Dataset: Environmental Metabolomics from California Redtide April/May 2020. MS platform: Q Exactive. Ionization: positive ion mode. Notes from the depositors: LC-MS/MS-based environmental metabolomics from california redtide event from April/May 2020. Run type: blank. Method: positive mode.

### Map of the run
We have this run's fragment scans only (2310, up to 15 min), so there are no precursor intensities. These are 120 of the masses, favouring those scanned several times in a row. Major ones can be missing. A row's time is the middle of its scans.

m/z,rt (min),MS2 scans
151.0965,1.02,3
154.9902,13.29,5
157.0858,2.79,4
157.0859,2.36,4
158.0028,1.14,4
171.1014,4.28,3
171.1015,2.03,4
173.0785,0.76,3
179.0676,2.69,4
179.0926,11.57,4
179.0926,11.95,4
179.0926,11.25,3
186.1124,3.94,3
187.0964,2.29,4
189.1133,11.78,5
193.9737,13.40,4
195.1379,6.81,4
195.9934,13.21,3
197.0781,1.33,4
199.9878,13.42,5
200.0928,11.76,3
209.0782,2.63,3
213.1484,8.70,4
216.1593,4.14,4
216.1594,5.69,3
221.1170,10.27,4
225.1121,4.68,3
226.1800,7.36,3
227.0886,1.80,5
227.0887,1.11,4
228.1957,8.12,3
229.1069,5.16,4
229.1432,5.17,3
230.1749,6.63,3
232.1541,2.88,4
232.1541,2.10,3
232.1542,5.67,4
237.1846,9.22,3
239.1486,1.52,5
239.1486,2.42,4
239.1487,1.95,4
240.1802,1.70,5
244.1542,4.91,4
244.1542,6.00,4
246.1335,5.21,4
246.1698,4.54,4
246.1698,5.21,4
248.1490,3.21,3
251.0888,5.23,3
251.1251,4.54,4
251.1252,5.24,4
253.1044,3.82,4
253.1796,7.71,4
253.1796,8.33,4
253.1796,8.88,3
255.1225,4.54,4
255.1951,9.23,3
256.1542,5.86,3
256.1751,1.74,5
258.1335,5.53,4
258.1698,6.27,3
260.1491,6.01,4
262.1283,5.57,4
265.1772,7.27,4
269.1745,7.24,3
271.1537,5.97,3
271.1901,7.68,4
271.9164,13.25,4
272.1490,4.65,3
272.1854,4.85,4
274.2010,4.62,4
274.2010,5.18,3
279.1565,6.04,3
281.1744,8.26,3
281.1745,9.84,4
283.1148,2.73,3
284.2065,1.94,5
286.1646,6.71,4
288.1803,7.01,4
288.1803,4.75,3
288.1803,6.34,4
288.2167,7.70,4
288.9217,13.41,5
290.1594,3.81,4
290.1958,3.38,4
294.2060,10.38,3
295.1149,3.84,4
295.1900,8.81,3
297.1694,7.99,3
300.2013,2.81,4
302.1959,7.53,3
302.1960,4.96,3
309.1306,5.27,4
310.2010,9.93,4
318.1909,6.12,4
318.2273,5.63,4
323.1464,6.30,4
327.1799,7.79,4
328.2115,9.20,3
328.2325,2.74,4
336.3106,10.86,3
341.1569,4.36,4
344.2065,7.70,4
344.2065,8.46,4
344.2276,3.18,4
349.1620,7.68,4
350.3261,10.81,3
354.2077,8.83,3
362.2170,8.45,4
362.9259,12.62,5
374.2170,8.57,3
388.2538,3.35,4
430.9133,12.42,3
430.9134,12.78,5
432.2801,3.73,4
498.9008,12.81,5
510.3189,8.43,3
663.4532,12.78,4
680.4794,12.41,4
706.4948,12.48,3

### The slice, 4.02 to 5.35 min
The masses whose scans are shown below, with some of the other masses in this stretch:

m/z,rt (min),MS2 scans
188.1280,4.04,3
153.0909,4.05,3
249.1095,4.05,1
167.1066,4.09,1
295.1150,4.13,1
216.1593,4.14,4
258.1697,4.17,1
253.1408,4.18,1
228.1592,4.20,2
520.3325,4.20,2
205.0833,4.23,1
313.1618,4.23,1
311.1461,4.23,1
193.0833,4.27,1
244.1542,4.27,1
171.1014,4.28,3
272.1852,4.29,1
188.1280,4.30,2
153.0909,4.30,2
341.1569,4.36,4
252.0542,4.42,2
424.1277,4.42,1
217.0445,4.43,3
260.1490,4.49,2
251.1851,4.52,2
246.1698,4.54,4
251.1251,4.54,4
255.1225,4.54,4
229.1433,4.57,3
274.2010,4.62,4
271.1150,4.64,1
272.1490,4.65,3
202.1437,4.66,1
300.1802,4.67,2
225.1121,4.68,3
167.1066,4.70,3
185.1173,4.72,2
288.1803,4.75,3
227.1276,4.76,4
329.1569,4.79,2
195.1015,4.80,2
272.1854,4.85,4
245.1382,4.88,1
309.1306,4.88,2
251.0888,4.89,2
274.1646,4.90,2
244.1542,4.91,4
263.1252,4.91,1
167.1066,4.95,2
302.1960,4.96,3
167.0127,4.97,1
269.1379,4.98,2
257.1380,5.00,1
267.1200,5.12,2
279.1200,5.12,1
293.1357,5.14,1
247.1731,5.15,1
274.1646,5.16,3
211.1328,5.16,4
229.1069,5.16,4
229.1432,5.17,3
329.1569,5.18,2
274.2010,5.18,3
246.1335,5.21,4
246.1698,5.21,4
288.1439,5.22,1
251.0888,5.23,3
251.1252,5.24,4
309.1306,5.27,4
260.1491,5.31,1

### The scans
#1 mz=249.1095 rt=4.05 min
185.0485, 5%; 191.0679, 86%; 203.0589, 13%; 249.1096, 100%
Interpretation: C12H18NaO4+; most likely C12H18O4 as [M+Na]+. No structure assigned. Estimated probability 0.86.
Peaks: 191.0679 C9H12NaO3+ | 249.1096 C12H18NaO4+ precursor

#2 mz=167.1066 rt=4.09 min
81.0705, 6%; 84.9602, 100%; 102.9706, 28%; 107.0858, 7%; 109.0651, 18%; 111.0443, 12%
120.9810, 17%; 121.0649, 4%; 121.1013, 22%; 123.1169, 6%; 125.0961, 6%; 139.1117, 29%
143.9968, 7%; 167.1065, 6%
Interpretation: Ion formula C10H15O2+; adduct and structure open. Much of the strong signal is not assigned to this ion.

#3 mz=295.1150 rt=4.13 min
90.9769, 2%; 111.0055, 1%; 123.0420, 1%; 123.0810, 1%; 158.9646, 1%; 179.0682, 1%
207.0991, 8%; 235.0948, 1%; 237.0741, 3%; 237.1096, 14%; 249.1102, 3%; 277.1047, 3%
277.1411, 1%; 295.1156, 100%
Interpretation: C13H20NaO6+; most likely C13H20O6 as [M+Na]+. No structure assigned. Estimated probability 0.87.
Peaks: 111.0055 C3H4NaO3+ | 123.0420 C5H8NaO2+ | 179.0682 C8H12NaO3+ | 207.0991 C10H16NaO3+ | 235.0948 C11H16NaO4+ | 237.0741 C10H14NaO5+ | 237.1096 C11H18NaO4+ | 249.1102 C12H18NaO4+ | 277.1047 C13H18NaO5+ | 295.1156 C13H20NaO6+ precursor

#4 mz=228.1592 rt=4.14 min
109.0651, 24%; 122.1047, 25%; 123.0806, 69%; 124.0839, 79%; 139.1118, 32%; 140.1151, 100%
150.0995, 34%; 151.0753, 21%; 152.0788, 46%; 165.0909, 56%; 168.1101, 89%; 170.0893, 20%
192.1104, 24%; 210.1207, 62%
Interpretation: Best ion formula, uncertain: C12H22NO3+. Much of the strong signal is not assigned to this ion.

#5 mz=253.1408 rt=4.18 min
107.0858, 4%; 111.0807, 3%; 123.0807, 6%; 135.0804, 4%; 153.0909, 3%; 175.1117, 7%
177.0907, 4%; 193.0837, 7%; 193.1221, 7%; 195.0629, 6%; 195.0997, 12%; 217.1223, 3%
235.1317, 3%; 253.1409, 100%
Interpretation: C12H22NaO4+; most likely C12H22O4 as [M+Na]+. No structure assigned. Estimated probability 0.72.
Peaks: 107.0858 C8H11+ | 111.0807 C7H11O+ | 135.0804 C9H11O+ | 153.0909 C9H13O2+ | 175.1117 C12H15O+ | 193.0837 C9H14NaO3+ | 193.1221 C12H17O2+ | 195.0629 C8H12NaO4+ | 195.0997 C9H16NaO3+ | 235.1317 C12H20NaO3+ | 253.1409 C12H22NaO4+ precursor

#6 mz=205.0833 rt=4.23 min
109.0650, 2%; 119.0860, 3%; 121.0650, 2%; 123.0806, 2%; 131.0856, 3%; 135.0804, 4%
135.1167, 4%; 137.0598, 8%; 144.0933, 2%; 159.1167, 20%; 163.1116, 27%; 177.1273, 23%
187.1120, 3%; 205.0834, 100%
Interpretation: Best ion formula, uncertain: C10H14NaO3+. This ion alone may not settle the call.

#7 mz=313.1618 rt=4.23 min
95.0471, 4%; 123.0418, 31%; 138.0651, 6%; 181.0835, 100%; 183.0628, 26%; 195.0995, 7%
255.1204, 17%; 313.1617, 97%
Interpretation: C14H26NaO6+; most likely C14H26O6 as [M+Na]+. No structure assigned. Estimated probability 0.87.
Peaks: 95.0471 C4H8NaO+ | 123.0418 C5H8NaO2+ | 181.0835 C8H14NaO3+ | 183.0628 C7H12NaO4+ | 195.0995 C9H16NaO3+ | 255.1204 C11H20NaO5+ | 313.1617 C14H26NaO6+ precursor

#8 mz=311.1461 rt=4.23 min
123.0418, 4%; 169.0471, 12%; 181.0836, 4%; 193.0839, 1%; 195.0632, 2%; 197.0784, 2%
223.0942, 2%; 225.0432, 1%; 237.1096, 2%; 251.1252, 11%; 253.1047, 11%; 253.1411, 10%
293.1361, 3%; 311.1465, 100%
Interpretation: C14H24NaO6+; most likely C14H24O6 as [M+Na]+. No structure assigned. Estimated probability 0.83.
Peaks: 123.0418 C5H8NaO2+ | 169.0471 C6H10NaO4+ | 181.0836 C8H14NaO3+ | 193.0839 C9H14NaO3+ | 195.0632 C8H12NaO4+ | 197.0784 C8H14NaO4+ | 223.0942 C10H16NaO4+ | 237.1096 C11H18NaO4+ | 251.1252 C12H20NaO4+ | 253.1047 C11H18NaO5+ | 253.1411 C12H22NaO4+ | 293.1361 C14H22NaO5+ | 311.1465 C14H24NaO6+ precursor

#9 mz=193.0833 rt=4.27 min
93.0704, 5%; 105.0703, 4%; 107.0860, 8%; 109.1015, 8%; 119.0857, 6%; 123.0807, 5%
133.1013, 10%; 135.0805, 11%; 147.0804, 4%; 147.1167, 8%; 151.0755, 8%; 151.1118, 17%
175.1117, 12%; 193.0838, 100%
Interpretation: Best ion formula, uncertain: C9H14NaO3+. A better scan would help confirm this. Estimated probability 0.71.
Peaks: 93.0704 C7H9+ | 105.0703 C8H9+ | 107.0860 C8H11+ | 109.1015 C8H13+ | 119.0857 C9H11+ | 135.0805 C9H11O+ | 151.0755 C9H11O2+ | 193.0838 C9H14NaO3+ precursor

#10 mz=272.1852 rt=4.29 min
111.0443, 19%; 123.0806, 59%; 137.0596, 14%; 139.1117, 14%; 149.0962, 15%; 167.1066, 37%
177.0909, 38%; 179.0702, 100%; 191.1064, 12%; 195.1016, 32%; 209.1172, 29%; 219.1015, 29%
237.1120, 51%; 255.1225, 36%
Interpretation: Best ion formula, uncertain: C14H26NO4+. This ion alone may not settle the call. Estimated probability 0.66.
Peaks: 111.0443 C6H7O2+ | 137.0596 C8H9O2+ | 139.1117 C9H15O+ | 149.0962 C10H13O+ | 167.1066 C10H15O2+ | 177.0909 C11H13O2+ | 191.1064 C12H15O2+ | 195.1016 C11H15O3+ | 209.1172 C12H17O3+

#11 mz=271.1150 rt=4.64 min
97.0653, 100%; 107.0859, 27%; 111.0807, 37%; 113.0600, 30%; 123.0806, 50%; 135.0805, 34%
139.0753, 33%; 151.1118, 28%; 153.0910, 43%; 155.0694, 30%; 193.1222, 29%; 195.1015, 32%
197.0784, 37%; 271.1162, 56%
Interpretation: Best ion formula, uncertain: C11H20NaO6+. The call may need more than this one scan. Estimated probability 0.62.
Peaks: 97.0653 C6H9O+ | 107.0859 C8H11+ | 111.0807 C7H11O+ | 113.0600 C6H9O2+ | 135.0805 C9H11O+ | 139.0753 C8H11O2+ | 151.1118 C10H15O+ | 153.0910 C9H13O2+ | 195.1015 C11H15O3+ | 197.0784 C8H14NaO4+ | 271.1162 C11H20NaO6+ precursor

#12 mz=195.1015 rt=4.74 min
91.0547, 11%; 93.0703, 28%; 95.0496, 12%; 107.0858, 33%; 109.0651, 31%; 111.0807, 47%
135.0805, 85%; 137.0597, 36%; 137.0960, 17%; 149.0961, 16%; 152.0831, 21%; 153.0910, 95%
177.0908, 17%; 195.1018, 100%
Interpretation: C11H15O3+; most likely C11H14O3 as [M+H]+. No structure assigned. Estimated probability 0.81.
Peaks: 91.0547 C7H7+ | 93.0703 C7H9+ | 95.0496 C6H7O+ | 107.0858 C8H11+ | 109.0651 C7H9O+ | 111.0807 C7H11O+ | 135.0805 C9H11O+ | 137.0597 C8H9O2+ | 149.0961 C10H13O+ | 152.0831 C9H12O2+• | 153.0910 C9H13O2+ | 177.0908 C11H13O2+ | 195.1018 C11H15O3+ precursor

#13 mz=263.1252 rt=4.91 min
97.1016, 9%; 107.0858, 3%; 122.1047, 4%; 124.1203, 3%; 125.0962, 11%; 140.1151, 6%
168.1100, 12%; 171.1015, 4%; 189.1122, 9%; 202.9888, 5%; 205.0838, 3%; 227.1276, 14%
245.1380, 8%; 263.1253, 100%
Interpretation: Best ion formula, uncertain: C13H20NaO4+. Estimated probability 0.54.
Peaks: 97.1016 C7H13+ | 107.0858 C8H11+ | 125.0962 C8H13O+ | 171.1015 C9H15O3+ | 189.1122 C9H17O4+ | 205.0838 C10H14NaO3+ | 227.1276 C12H19O4+ | 263.1253 C13H20NaO4+ precursor

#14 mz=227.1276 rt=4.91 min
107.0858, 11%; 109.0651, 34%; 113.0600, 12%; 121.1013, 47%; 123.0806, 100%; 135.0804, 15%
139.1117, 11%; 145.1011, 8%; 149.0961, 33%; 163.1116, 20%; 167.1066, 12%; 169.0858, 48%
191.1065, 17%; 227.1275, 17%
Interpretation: C12H19O4+; most likely C12H18O4 as [M+H]+. No structure assigned. Estimated probability 0.86.
Peaks: 107.0858 C8H11+ | 109.0651 C7H9O+ | 113.0600 C6H9O2+ | 135.0804 C9H11O+ | 139.1117 C9H15O+ | 145.1011 C11H13+ | 149.0961 C10H13O+ | 163.1116 C11H15O+ | 167.1066 C10H15O2+ | 169.0858 C9H13O3+ | 191.1065 C12H15O2+ | 227.1275 C12H19O4+ precursor

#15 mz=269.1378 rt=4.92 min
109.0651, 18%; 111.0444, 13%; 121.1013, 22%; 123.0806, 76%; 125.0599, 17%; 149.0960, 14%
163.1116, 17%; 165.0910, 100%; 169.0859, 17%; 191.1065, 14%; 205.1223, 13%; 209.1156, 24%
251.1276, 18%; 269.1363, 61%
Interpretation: Precursor loses H2O to 251.1276, CH2O2 + H2O to 205.1223. By mass alone: 125.0599 C7H9O2+, 111.0444 C6H7O2+, 109.0651 C7H9O+.

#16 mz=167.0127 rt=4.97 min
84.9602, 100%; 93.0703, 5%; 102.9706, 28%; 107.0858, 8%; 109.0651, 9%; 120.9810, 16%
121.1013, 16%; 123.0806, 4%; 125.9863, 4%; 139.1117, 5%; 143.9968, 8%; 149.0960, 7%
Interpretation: Likely inorganic or metal-containing ion. A better scan would help confirm this. Estimated probability 0.78.

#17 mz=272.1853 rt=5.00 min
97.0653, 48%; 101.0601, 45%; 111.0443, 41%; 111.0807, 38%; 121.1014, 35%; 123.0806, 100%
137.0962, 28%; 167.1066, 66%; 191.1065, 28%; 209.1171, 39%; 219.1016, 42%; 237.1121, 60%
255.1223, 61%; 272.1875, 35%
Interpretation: Ion formula C14H26NO4+; adduct and structure open. A better scan would help confirm this. Estimated probability 0.97.
Peaks: 97.0653 C6H9O+ | 101.0601 C5H9O2+ | 111.0443 C6H7O2+ | 111.0807 C7H11O+ | 167.1066 C10H15O2+ | 191.1065 C12H15O2+ | 209.1171 C12H17O3+ | 272.1875 C14H26NO4+ precursor

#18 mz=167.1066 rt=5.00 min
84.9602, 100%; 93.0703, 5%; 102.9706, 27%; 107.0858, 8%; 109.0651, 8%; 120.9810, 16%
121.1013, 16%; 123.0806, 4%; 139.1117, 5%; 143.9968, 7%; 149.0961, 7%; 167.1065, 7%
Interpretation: C10H15O2+; most likely C10H14O2 as [M+H]+. No structure assigned. Much of the strong signal is not assigned to this ion.

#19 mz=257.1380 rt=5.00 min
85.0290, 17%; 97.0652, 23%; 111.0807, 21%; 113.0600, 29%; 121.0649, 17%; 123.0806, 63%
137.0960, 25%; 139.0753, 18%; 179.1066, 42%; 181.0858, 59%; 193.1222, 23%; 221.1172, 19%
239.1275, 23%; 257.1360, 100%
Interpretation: Precursor loses H2O to 239.1275, 2 H2O to 221.1172, CH2O2 + H2O to 193.1222, C6H10O4 to 111.0807. By mass alone: 121.0649 C8H9O+, 113.0600 C6H9O2+, 111.0807 C7H11O+, 97.0652 C6H9O+, 85.0290 C4H5O2+.

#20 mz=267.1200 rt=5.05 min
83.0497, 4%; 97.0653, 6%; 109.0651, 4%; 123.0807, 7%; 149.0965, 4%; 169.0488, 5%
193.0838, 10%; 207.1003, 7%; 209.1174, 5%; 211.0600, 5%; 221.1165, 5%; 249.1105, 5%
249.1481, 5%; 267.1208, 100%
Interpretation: Best ion formula, uncertain: C12H20NaO5+. Estimated probability 0.65.
Peaks: 83.0497 C5H7O+ | 97.0653 C6H9O+ | 109.0651 C7H9O+ | 149.0965 C10H13O+ | 193.0838 C9H14NaO3+ | 207.1003 C10H16NaO3+ | 209.1174 C12H17O3+ | 249.1105 C12H18NaO4+ | 267.1208 C12H20NaO5+ precursor

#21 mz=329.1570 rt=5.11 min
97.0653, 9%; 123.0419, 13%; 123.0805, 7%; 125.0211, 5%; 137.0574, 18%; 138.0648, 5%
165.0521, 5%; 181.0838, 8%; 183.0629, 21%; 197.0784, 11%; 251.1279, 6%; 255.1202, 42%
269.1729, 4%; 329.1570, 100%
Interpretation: C14H26NaO7+; most likely C14H26O7 as [M+Na]+. No structure assigned. Estimated probability 0.79.
Peaks: 97.0653 C6H9O+ | 123.0419 C5H8NaO2+ | 125.0211 C4H6NaO3+ | 137.0574 C6H10NaO2+ | 165.0521 C7H10NaO3+ | 181.0838 C8H14NaO3+ | 183.0629 C7H12NaO4+ | 197.0784 C8H14NaO4+ | 251.1279 C14H19O4+ | 255.1202 C11H20NaO5+ | 329.1570 C14H26NaO7+ precursor

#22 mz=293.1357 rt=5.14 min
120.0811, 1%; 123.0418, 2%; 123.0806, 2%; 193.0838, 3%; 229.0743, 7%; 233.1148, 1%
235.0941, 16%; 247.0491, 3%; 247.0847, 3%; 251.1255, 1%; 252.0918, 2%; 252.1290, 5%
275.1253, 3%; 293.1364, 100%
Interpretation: Best ion formula, uncertain: C14H22NaO5+. Estimated probability 0.56.
Peaks: 123.0418 C5H8NaO2+ | 193.0838 C9H14NaO3+ | 233.1148 C12H18NaO3+ | 235.0941 C11H16NaO4+ | 251.1255 C12H20NaO4+ | 275.1253 C14H20NaO4+ | 293.1364 C14H22NaO5+ precursor

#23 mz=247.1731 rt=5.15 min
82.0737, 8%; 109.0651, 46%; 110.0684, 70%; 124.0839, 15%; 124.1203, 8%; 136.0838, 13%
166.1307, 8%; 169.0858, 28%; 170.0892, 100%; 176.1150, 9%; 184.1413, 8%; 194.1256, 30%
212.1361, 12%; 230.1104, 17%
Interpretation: Ion formula C12H24NO4+; adduct and structure open. What was isolated is the M+1 isotope of that ion.

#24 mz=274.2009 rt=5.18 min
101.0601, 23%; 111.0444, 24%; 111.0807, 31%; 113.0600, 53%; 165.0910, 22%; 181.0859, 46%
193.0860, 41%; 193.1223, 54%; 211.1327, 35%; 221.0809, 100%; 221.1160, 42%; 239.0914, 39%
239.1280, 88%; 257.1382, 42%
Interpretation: C14H28NO4+; most likely C14H24O4 as [M+NH4]+. No structure assigned. Much of the strong signal is not assigned to this ion.

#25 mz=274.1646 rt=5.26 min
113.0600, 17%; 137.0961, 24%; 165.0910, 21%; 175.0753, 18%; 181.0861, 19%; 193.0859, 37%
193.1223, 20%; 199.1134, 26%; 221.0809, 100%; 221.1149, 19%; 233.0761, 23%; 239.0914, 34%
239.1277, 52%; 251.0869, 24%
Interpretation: C13H24NO5+; most likely C13H20O5 as [M+NH4]+. No structure assigned. Estimated probability 0.97.
Peaks: 113.0600 C6H9O2+ | 165.0910 C10H13O2+ | 175.0753 C11H11O2+ | 181.0861 C10H13O3+ | 193.0859 C11H13O3+ | 193.1223 C12H17O2+ | 239.1277 C13H19O4+

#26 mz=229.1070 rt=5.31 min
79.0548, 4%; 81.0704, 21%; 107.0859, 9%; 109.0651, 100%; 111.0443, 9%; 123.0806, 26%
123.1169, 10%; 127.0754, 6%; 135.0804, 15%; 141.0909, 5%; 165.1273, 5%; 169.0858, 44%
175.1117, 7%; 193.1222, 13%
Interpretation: C11H17O5+; most likely C11H16O5 as [M+H]+. No structure assigned. Estimated probability 0.93.
Peaks: 79.0548 C6H7+ | 81.0704 C6H9+ | 107.0859 C8H11+ | 109.0651 C7H9O+ | 111.0443 C6H7O2+ | 123.1169 C9H15+ | 127.0754 C7H11O2+ | 135.0804 C9H11O+ | 141.0909 C8H13O2+ | 169.0858 C9H13O3+

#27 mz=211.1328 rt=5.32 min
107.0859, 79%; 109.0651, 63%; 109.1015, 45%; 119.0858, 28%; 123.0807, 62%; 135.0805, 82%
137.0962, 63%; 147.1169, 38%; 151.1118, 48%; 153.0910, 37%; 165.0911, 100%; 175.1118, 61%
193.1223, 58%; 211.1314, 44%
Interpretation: Ion formula C12H19O3+; adduct and structure open. Estimated probability 1.00.
Peaks: 107.0859 C8H11+ | 109.0651 C7H9O+ | 109.1015 C8H13+ | 119.0858 C9H11+ | 135.0805 C9H11O+ | 147.1169 C11H15+ | 151.1118 C10H15O+ | 153.0910 C9H13O2+ | 165.0911 C10H13O2+ | 175.1118 C12H15O+ | 193.1223 C12H17O2+ | 211.1314 C12H19O3+ precursor

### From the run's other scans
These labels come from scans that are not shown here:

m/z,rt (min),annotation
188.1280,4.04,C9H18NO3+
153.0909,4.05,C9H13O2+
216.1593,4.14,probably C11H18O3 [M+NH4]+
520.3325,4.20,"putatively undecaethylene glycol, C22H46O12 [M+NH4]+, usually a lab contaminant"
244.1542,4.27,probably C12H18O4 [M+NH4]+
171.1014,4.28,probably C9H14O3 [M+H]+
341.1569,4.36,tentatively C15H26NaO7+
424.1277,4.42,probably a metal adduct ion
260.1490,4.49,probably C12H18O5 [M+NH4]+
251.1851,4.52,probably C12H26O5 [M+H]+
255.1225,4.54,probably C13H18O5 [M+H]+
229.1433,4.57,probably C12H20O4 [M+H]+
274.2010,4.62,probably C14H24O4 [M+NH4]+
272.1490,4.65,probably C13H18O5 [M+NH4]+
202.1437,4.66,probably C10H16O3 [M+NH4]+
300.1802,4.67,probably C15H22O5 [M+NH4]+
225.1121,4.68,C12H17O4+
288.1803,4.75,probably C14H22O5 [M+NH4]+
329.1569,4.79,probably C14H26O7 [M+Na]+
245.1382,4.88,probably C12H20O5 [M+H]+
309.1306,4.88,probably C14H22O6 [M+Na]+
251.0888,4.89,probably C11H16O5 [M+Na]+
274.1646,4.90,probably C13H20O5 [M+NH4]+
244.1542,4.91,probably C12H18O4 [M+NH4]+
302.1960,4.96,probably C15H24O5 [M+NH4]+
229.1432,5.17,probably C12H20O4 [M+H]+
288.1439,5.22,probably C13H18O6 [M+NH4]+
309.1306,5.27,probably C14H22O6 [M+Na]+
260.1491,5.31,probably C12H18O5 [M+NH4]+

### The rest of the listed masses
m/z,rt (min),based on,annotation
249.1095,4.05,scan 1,probably C12H18O4 [M+Na]+
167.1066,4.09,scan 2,probably C10H15O2+ (the spectrum may be mixed)
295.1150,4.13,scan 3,probably C13H20O6 [M+Na]+
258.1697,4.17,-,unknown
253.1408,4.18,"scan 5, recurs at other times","probably C12H22O4 [M+Na]+ (perhaps background, or a peak's tail)"
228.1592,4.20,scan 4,tentatively C12H22NO3+ (the spectrum may be mixed)
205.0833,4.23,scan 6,tentatively C10H14NaO3+
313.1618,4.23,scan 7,probably C14H26O6 [M+Na]+
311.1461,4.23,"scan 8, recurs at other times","probably C14H24O6 [M+Na]+ (perhaps background, or a peak's tail)"
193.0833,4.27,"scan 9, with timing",probably [M+Na]+ of the molecule that gives 171.1014 (C9H14O3)
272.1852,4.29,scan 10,tentatively C14H26NO4+
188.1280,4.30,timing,probably [M+NH4]+ of the molecule that gives 171.1014 (C9H14O3)
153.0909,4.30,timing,probably [M+H-H2O]+ of the molecule that gives 171.1014 (C9H14O3)
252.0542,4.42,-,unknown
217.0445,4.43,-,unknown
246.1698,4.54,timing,probably [M+NH4]+ of the molecule that gives 229.1433 (C12H20O4)
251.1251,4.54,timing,probably [M+Na]+ of the molecule that gives 229.1433 (C12H20O4)
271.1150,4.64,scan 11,tentatively C11H20NaO6+
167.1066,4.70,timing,probably [M+H-H2O]+ of the molecule that gives 202.1437 (C10H16O3)
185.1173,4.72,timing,probably [M+H]+ of the molecule that gives 202.1437 (C10H16O3)
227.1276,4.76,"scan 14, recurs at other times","probably C12H18O4 [M+H]+ (perhaps background, or a peak's tail)"
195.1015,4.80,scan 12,probably C11H14O3 [M+H]+
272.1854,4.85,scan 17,probably C14H26NO4+
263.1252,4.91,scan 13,tentatively C13H20NaO4+
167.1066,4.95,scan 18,probably C10H14O2 [M+H]+ (the spectrum may be mixed)
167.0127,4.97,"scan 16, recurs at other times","probably an inorganic or metal-containing ion (perhaps background, or a peak's tail)"
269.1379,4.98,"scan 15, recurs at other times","unknown (perhaps background, or a peak's tail)"
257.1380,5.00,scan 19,unknown
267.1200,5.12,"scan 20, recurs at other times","tentatively C12H20NaO5+ (perhaps background, or a peak's tail)"
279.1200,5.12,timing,probably [M+Na]+ of the molecule that gives 274.1646 (C13H20O5)
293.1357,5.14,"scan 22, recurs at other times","tentatively C14H22NaO5+ (perhaps background, or a peak's tail)"
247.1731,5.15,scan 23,perhaps an isotope peak of C12H24NO4+
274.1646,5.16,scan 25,probably C13H20O5 [M+NH4]+
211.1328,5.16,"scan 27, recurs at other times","C12H19O3+ (perhaps background, or a peak's tail)"
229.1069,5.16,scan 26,probably C11H16O5 [M+H]+
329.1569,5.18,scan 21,probably C14H26O7 [M+Na]+
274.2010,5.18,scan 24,probably C14H24O4 [M+NH4]+ (the spectrum may be mixed)
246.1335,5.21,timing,probably [M+NH4]+ of the molecule that gives 229.1069 (C11H16O5)
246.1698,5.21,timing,probably [M+NH4]+ of the molecule that gives 229.1432 (C12H20O4)
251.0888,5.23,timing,probably [M+Na]+ of the molecule that gives 229.1069 (C11H16O5)
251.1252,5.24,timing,probably [M+Na]+ of the molecule that gives 229.1432 (C12H20O4)

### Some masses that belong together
- At 4.28 min, 4 masses probably come from one molecule, C9H14O3: 171.1014 [M+H]+, 193.0833 [M+Na]+, 188.1280 [M+NH4]+ and 153.0909 [M+H-H2O]+.
- At 4.57 min, 3 masses probably come from one molecule, C12H20O4: 229.1433 [M+H]+, 251.1251 [M+Na]+ and 246.1698 [M+NH4]+.
- At 4.66 min, 3 masses probably come from one molecule, C10H16O3: 202.1437 [M+NH4]+, 185.1173 [M+H]+ and 167.1066 [M+H-H2O]+.
- At 5.16 min, 2 masses probably come from one molecule, C13H20O5: 274.1646 [M+NH4]+ and 279.1200 [M+Na]+.
- At 5.16 min, 3 masses probably come from one molecule, C11H16O5: 229.1069 [M+H]+, 251.0888 [M+Na]+ and 246.1335 [M+NH4]+.
- At 5.17 min, 3 masses probably come from one molecule, C12H20O4: 229.1432 [M+H]+, 251.1252 [M+Na]+ and 246.1698 [M+NH4]+.